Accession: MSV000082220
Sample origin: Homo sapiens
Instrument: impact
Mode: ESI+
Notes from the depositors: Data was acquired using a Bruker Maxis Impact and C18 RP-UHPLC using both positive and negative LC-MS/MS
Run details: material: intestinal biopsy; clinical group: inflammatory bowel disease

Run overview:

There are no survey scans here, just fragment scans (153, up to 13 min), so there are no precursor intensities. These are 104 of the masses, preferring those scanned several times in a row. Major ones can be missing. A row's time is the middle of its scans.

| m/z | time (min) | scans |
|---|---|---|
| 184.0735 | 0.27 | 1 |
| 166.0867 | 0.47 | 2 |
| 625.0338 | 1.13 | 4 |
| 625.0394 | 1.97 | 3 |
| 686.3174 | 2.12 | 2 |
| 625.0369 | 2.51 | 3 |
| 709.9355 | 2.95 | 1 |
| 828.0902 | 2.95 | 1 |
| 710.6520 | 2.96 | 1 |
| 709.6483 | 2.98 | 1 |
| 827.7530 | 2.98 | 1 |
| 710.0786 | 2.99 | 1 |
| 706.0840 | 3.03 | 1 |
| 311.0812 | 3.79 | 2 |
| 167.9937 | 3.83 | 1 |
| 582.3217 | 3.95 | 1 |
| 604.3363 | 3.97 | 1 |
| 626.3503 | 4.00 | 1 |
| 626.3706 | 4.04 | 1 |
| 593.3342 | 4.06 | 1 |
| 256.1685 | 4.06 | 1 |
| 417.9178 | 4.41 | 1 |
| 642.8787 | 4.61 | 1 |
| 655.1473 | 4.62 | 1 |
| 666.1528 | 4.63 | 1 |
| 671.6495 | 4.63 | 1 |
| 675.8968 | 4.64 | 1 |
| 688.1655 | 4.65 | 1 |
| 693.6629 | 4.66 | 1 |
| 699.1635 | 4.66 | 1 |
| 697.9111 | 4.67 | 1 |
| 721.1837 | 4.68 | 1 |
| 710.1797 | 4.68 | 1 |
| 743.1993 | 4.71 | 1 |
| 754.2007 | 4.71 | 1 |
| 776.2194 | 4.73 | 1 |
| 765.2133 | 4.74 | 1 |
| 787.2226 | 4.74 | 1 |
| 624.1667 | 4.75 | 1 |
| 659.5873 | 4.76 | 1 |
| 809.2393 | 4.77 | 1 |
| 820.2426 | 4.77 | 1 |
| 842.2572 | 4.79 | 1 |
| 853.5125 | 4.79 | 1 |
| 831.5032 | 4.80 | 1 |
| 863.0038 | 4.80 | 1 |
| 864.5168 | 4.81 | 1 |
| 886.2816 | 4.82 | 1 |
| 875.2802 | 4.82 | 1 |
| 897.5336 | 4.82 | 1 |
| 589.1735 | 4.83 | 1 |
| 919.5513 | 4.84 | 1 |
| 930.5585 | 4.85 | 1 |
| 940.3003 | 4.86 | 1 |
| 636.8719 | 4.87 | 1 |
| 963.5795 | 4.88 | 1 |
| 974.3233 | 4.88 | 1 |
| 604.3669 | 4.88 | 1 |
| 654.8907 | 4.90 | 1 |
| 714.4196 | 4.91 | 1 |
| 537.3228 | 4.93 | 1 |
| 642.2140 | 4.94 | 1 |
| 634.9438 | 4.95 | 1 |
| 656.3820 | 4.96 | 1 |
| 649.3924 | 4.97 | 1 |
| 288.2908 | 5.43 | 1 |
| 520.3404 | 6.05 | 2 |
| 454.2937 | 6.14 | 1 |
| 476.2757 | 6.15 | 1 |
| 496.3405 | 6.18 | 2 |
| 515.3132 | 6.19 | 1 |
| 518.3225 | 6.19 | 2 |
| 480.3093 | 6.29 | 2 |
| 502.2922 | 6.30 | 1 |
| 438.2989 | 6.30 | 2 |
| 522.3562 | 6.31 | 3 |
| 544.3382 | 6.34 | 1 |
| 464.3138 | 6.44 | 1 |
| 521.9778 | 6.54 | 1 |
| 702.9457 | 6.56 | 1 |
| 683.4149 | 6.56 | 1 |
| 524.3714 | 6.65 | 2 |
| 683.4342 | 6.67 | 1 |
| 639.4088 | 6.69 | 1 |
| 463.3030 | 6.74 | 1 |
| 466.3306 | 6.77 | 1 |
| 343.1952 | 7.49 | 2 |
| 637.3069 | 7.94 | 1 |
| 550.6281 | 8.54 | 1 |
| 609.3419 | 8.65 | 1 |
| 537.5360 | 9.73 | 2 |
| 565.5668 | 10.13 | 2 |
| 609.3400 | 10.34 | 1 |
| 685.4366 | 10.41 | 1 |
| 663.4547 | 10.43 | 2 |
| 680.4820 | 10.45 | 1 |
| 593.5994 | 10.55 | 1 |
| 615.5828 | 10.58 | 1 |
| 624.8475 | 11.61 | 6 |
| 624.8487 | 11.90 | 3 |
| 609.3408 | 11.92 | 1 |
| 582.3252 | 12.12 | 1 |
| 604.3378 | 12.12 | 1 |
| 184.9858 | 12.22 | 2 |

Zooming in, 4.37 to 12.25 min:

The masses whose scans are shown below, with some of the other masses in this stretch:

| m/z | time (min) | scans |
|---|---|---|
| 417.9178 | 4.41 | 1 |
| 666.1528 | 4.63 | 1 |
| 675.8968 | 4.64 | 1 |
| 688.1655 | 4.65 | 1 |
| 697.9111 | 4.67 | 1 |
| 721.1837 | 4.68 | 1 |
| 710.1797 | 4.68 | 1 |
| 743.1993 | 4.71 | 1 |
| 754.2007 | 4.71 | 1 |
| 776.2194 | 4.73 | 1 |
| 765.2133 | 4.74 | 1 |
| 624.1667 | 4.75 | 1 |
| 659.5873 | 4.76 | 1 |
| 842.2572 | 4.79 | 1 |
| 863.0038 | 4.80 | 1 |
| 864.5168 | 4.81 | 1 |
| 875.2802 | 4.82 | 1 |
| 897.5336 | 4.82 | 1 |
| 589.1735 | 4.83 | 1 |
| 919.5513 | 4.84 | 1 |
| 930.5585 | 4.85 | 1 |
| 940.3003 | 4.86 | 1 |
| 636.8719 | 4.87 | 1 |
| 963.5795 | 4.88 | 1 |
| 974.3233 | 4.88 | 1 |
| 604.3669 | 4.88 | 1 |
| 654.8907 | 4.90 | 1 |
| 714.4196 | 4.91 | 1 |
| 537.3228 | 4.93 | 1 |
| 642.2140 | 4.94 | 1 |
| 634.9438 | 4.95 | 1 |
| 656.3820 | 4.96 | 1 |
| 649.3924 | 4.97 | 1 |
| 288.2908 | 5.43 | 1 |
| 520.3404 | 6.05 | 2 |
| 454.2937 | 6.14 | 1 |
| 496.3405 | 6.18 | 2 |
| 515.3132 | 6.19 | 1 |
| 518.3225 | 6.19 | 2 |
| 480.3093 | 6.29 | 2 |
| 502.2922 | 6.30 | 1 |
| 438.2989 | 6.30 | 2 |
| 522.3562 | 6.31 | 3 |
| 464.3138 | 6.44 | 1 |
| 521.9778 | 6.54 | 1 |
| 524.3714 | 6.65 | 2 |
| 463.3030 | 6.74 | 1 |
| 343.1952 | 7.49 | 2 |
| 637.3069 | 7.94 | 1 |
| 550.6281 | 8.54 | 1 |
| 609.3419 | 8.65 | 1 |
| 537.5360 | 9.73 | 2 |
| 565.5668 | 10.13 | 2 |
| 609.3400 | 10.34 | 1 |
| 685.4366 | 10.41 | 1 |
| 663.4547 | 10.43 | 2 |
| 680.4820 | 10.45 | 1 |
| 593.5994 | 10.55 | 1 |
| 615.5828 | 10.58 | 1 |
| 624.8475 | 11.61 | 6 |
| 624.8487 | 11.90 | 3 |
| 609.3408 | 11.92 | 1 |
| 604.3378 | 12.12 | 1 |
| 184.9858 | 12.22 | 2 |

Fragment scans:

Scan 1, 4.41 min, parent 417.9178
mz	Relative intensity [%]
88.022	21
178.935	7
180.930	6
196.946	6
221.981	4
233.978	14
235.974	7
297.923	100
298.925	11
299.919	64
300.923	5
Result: Reads as inorganic or metal-containing ion.

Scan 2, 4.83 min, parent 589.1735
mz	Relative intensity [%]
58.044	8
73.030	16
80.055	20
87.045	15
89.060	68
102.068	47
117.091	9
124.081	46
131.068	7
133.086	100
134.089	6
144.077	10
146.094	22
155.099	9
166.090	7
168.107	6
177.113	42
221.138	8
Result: Fragments with one fitting formula: 117.091 C6H13O2+, 89.060 C4H9O2+, 87.045 C4H7O2+. Often a marker: 89.060 (polyethylene glycol unit); isomers are possible. No formula scored well. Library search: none.

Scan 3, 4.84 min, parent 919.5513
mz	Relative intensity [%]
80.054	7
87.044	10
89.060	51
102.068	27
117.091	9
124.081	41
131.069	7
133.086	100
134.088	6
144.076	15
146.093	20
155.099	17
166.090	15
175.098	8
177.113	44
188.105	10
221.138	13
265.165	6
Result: Fragments with one fitting formula: 117.091 C6H13O2+, 89.060 C4H9O2+, 87.044 C4H7O2+. Often a marker: 89.060 (polyethylene glycol unit); isomers are possible. No formula scored well. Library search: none.

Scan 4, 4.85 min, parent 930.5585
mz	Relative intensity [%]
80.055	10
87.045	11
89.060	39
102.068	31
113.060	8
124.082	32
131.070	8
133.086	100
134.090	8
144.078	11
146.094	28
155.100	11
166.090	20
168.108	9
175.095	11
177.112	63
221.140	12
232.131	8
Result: Fragments with one fitting formula: 113.060 C6H9O2+, 89.060 C4H9O2+, 87.045 C4H7O2+. Often a marker: 89.060 (polyethylene glycol unit); isomers are possible. No formula scored well. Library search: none.

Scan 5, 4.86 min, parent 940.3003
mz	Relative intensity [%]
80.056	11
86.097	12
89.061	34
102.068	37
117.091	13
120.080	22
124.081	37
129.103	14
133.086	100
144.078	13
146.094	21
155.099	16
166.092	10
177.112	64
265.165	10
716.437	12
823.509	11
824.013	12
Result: Fragments with one fitting formula: 129.103 C6H13N2O+, 117.091 C6H13O2+, 86.097 C5H12N+. No formula scored well. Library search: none.

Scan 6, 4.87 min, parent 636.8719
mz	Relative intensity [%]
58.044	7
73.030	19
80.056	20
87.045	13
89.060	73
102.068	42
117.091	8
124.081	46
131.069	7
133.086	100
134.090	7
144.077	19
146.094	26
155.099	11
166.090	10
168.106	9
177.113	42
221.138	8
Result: Fragments with one fitting formula: 117.091 C6H13O2+. No formula scored well. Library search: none.

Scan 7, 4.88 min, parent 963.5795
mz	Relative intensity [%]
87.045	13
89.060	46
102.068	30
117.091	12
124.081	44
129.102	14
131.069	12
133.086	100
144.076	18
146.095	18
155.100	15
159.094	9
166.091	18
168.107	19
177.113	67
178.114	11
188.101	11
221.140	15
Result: Fragments with one fitting formula: 129.102 C6H13N2O+, 89.060 C4H9O2+. Often a marker: 89.060 (polyethylene glycol unit); isomers are possible. No formula scored well. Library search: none.

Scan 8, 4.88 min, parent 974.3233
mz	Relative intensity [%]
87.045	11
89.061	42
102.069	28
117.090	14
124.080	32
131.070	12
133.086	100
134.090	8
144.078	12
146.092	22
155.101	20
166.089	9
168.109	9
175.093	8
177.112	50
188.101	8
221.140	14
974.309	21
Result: Fragments with one fitting formula: 146.092 C5H12N3O2+. No formula scored well. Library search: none.

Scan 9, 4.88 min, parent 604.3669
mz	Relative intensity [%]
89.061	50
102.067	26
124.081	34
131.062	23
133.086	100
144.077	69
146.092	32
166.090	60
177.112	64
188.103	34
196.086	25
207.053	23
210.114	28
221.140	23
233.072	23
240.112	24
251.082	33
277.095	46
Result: No formula scored well. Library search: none.

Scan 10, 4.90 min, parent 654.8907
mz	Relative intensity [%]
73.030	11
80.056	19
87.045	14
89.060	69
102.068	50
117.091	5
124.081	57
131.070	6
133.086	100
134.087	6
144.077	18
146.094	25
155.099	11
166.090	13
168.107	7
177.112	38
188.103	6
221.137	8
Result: Fragments with one fitting formula: 117.091 C6H13O2+, 89.060 C4H9O2+. Often a marker: 89.060 (polyethylene glycol unit); isomers are possible. No formula scored well. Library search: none.

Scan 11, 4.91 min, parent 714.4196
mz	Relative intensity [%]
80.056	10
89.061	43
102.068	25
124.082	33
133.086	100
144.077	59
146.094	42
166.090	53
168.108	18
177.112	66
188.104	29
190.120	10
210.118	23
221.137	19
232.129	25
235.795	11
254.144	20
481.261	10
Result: No formula scored well. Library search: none.

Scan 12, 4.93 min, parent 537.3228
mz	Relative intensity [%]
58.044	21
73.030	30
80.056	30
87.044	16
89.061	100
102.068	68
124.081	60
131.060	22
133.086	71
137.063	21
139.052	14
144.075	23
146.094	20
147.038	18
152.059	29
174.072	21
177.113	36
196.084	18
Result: Fragments with one fitting formula: 131.060 C8H7N2+, 87.044 C4H7O2+. No formula scored well. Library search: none.

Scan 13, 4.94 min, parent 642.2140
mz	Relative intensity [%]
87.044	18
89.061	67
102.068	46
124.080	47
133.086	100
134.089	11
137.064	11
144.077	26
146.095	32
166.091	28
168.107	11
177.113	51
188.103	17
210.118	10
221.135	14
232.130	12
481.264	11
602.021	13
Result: Fragments with one fitting formula: 87.044 C4H7O2+. No formula scored well. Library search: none.

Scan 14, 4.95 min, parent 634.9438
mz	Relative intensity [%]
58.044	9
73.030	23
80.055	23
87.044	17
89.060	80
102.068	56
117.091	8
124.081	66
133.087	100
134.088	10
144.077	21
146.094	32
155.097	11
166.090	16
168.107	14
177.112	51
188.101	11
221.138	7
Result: Fragments with one fitting formula: 117.091 C6H13O2+, 89.060 C4H9O2+, 87.044 C4H7O2+. Often a marker: 89.060 (polyethylene glycol unit); isomers are possible. No formula scored well. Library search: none.

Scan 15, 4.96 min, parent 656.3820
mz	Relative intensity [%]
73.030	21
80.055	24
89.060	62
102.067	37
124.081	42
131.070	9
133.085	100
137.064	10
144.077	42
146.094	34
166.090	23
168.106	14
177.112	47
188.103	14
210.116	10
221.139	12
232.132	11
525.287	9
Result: Fragments with one fitting formula: 131.070 C6H11O3+, 89.060 C4H9O2+. Often a marker: 89.060 (polyethylene glycol unit); isomers are possible. No formula scored well. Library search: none.

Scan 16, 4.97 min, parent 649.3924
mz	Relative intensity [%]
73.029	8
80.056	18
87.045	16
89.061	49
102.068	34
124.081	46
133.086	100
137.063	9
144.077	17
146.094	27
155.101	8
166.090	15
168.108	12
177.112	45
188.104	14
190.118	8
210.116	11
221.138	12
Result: No formula scored well. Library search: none.

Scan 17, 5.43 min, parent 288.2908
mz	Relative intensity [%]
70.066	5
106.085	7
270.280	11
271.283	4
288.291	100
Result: Ion formula C17H38NO2+; adduct and structure open.
Peaks:
70.066 = C4H8N+
270.280 = C17H36NO+ (H2O lost)
288.291 = C17H38NO2+ (precursor)

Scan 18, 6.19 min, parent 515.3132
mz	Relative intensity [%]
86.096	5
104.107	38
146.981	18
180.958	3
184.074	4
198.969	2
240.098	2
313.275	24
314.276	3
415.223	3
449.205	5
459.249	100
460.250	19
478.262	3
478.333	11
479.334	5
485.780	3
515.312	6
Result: Fragments with one fitting formula: 104.107 C5H14NO+, 86.096 C5H12N+. Often a marker: 104.107 (choline); isomers are possible. No formula scored well. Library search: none.

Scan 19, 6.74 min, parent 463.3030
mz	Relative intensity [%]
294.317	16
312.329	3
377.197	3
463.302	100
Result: Best ion formula, uncertain: C25H44NaO6+. A better scan would help confirm this.

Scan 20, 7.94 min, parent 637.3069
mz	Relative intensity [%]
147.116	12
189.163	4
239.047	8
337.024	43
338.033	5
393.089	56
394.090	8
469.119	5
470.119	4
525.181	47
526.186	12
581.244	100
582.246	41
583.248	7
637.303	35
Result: Best ion formula, uncertain: C33H51O8P2+.
Ranked candidates for C33H50O8P2 [M+H]+:
CC(C)(C)c1ccc(OP2(=O)OCC3(CO2)COP(=O)(Oc2ccc(C(C)(C)C)cc2C(C)(C)C)OC3)c(C(C)(C)C)c1 0.47
not listed 0.53
Peaks:
239.047 = C11H12O4P+
337.024 = C11H15O8P2+
469.119 = C21H27O8P2+
525.181 = C25H35O8P2+
581.244 = C29H43O8P2+ (C4H8 lost)
637.303 = C33H51O8P2+ (precursor)

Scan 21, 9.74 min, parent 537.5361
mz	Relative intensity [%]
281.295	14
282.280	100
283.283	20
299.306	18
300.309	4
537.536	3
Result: [M+H]+ of C34H68N2O2; a weak lead is N-[2-(hexadecanoylamino)ethyl]hexadecanamide, CCCCCCCCCCCCCCCC(=O)NCCNC(=O)CCCCCCCCCCCCCCC or something close to it. Class: Fatty Acyls.
Peaks:
281.295 = C18H37N2+
282.280 = C18H36NO+
299.306 = C18H39N2O+
537.536 = C34H69N2O2+ (precursor)

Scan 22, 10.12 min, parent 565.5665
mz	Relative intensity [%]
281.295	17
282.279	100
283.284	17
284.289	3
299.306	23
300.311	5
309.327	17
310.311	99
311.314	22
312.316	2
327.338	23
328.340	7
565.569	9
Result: [M+H]+ of C36H72N2O2; probably N-[2-(hexadecanoylamino)ethyl]octadecanamide, CCCCCCCCCCCCCCCCCC(=O)NCCNC(=O)CCCCCCCCCCCCCCC or a near isomer. Class: Fatty Acyls.
Peaks:
281.295 = C18H37N2+
282.279 = C18H36NO+
299.306 = C18H39N2O+
309.327 = C20H41N2+
310.311 = C20H40NO+
327.338 = C20H43N2O+
565.569 = C36H73N2O2+ (precursor)

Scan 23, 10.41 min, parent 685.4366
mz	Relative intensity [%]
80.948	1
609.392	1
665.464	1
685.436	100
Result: Best ion formula, uncertain: C42H63NaO4P+. Another ion of the same compound would help confirm this.

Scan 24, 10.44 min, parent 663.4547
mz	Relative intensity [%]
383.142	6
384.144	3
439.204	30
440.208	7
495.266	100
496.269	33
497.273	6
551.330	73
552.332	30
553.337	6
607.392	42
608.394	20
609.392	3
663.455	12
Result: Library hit: Tris(2,4-di-tert-butylphenyl)phosphate; C42H63O4P; [M+H]+; C(C)(C)(C)c1ccc(OP(=O)(Oc2ccc(C(C)(C)C)cc2C(C)(C)C)Oc2ccc(C(C)(C)C)cc2C(C)(C)C)c(C(C)(C)C)c1.
Peaks:
383.142 = C22H24O4P+
439.204 = C26H32O4P+
495.266 = C30H40O4P+
551.330 = C34H48O4P+
607.392 = C38H56O4P+ (C4H8 lost)
663.455 = C42H64O4P+ (precursor)

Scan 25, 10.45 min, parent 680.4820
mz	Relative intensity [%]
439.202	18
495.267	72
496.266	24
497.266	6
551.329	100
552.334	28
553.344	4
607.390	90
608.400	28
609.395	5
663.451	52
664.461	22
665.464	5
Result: Elutes with scan 24, and together they fit one molecule, C42H63O4P, as [M+H]+ there and [M+NH4]+ here. Tentatively Tris(2,4-di-tert-butylphenyl)phosphate, CC(C)(C)c1ccc(OP(=O)(Oc2ccc(C(C)(C)C)cc2C(C)(C)C)Oc2ccc(C(C)(C)C)cc2C(C)(C)C)c(C(C)(C)C)c1 (C42H63O4P, [M+NH4]+).
Ranked candidates for C42H63O4P [M+NH4]+:
Tris(2,4-di-tert-butylphenyl)phosphate, CC(C)(C)c1ccc(OP(=O)(Oc2ccc(C(C)(C)C)cc2C(C)(C)C)Oc2ccc(C(C)(C)C)cc2C(C)(C)C)c(C(C)(C)C)c1 0.69
tris(3,5-ditert-butylphenyl) phosphate, CC(C)(C)c1cc(OP(=O)(Oc2cc(C(C)(C)C)cc(C(C)(C)C)c2)Oc2cc(C(C)(C)C)cc(C(C)(C)C)c2)cc(C(C)(C)C)c1 0.04
not listed 0.27
Peaks:
439.202 = C26H32O4P+
495.267 = C30H40O4P+
551.329 = C34H48O4P+
553.344 = C34H50O4P+
607.390 = C38H56O4P+ (C4H11N lost)
608.400 = C38H57O4P+•
664.461 = C42H65O4P+•

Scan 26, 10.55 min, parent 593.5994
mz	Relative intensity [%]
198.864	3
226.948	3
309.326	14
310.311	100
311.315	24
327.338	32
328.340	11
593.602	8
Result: [M+H]+ of C38H76N2O2; probably CCCCCCCCCCCCCCCCCC(=O)NCCNC(=O)CCCCCCCCCCCCCCCCC or a near isomer. Class: Fatty Acyls.
Peaks:
309.326 = C20H41N2+
310.311 = C20H40NO+
327.338 = C20H43N2O+
593.602 = C38H77N2O2+ (precursor)

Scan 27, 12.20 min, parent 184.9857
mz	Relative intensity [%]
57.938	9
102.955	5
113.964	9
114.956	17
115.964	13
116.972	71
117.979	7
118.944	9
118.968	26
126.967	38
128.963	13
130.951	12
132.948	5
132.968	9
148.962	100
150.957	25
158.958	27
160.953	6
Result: Reads as inorganic or metal-containing ion.

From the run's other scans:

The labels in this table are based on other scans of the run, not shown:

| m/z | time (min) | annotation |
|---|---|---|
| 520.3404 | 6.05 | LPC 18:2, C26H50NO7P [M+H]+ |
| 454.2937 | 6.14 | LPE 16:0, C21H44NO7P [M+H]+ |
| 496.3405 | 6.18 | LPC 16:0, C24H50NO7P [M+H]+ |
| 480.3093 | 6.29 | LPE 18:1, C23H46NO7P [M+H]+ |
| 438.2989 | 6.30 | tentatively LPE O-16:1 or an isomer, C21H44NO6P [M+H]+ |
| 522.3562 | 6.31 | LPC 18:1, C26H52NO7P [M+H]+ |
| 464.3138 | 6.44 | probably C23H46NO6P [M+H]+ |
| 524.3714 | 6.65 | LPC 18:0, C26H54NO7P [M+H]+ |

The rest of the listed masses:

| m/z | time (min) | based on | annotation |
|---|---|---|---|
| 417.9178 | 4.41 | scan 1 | probably an inorganic or metal-containing ion |
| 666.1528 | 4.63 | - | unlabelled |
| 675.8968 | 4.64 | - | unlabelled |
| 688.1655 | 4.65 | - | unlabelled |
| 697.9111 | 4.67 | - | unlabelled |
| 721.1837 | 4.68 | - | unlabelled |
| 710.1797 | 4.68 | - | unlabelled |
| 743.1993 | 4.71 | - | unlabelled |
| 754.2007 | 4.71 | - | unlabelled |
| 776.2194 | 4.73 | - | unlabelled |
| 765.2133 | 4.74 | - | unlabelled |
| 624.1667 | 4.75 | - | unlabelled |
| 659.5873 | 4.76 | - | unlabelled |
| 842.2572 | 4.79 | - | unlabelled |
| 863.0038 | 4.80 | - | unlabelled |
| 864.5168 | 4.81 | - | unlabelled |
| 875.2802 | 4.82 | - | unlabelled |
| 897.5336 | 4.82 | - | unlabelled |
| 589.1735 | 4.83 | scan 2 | unlabelled |
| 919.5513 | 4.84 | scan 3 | unlabelled |
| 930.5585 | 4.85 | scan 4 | unlabelled |
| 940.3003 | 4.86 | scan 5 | unlabelled |
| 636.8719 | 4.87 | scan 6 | unlabelled |
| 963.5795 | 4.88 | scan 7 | unlabelled |
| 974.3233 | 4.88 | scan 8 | unlabelled |
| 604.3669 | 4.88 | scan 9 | unlabelled |
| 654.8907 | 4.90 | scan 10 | unlabelled |
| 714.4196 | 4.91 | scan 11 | unlabelled |
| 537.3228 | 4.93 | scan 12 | unlabelled |
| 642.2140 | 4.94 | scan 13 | unlabelled |
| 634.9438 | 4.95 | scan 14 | unlabelled |
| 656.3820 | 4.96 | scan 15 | unlabelled |
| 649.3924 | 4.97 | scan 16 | unlabelled |
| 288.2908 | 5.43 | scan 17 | C17H38NO2+ |
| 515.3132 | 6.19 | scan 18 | unlabelled |
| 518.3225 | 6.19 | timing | probably [M+Na]+ of the molecule that gives 496.3405 (LPC 16:0) |
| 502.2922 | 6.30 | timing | probably [M+Na]+ of the molecule that gives 480.3093 (LPE 18:1) |
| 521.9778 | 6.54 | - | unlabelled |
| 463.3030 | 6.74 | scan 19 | tentatively C25H44NaO6+ |
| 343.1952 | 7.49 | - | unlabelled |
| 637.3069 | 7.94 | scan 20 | tentatively C33H51O8P2+ |
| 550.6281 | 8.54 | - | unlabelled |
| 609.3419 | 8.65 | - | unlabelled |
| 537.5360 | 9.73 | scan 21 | tentatively N-[2-(hexadecanoylamino)ethyl]hexadecanamide or an isomer, C34H68N2O2 [M+H]+, usually a lab contaminant |
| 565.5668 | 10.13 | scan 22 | likely N-[2-(hexadecanoylamino)ethyl]octadecanamide or an isomer, C36H72N2O2 [M+H]+, usually a lab contaminant |
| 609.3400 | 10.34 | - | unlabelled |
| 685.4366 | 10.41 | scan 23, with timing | probably [M+Na]+ of the molecule that gives 663.4547 (putatively Tris(2,4-di-tert-butylphenyl)phosphate), usually a lab contaminant |
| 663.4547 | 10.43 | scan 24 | putatively Tris(2,4-di-tert-butylphenyl)phosphate, C42H63O4P [M+H]+, usually a lab contaminant |
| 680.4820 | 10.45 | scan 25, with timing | probably [M+NH4]+ of the molecule that gives 663.4547 (putatively Tris(2,4-di-tert-butylphenyl)phosphate), usually a lab contaminant |
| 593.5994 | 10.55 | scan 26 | likely CCCCCCCCCCCCCCCCCC(=O)NCCNC(=O)CCCCCCCCCCCCCCCCC or an isomer, C38H76N2O2 [M+H]+, usually a lab contaminant |
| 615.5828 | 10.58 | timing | probably [M+Na]+ of the molecule that gives 593.5994 (C38H76N2O2), usually a lab contaminant |
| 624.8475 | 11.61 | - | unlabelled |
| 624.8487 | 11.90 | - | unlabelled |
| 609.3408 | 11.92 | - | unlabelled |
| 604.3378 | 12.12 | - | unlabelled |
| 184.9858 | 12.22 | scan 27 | probably an inorganic or metal-containing ion |

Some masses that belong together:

- At 6.18 min, 2 masses probably come from one molecule, LPC 16:0 (C24H50NO7P): 496.3405 [M+H]+ and 518.3225 [M+Na]+.
- At 6.29 min, 2 masses probably come from one molecule, LPE 18:1 (C23H46NO7P): 480.3093 [M+H]+ and 502.2922 [M+Na]+.
- At 10.43 min, 3 masses probably come from one molecule, putatively Tris(2,4-di-tert-butylphenyl)phosphate (C42H63O4P), usually a lab contaminant: 663.4547 [M+H]+, 685.4366 [M+Na]+ and 680.4820 [M+NH4]+.
- At 10.55 min, 2 masses probably come from one molecule, likely CCCCCCCCCCCCCCCCCC(=O)NCCNC(=O)CCCCCCCCCCCCCCCCC or an isomer (C38H76N2O2), usually a lab contaminant: 593.5994 [M+H]+ and 615.5828 [M+Na]+.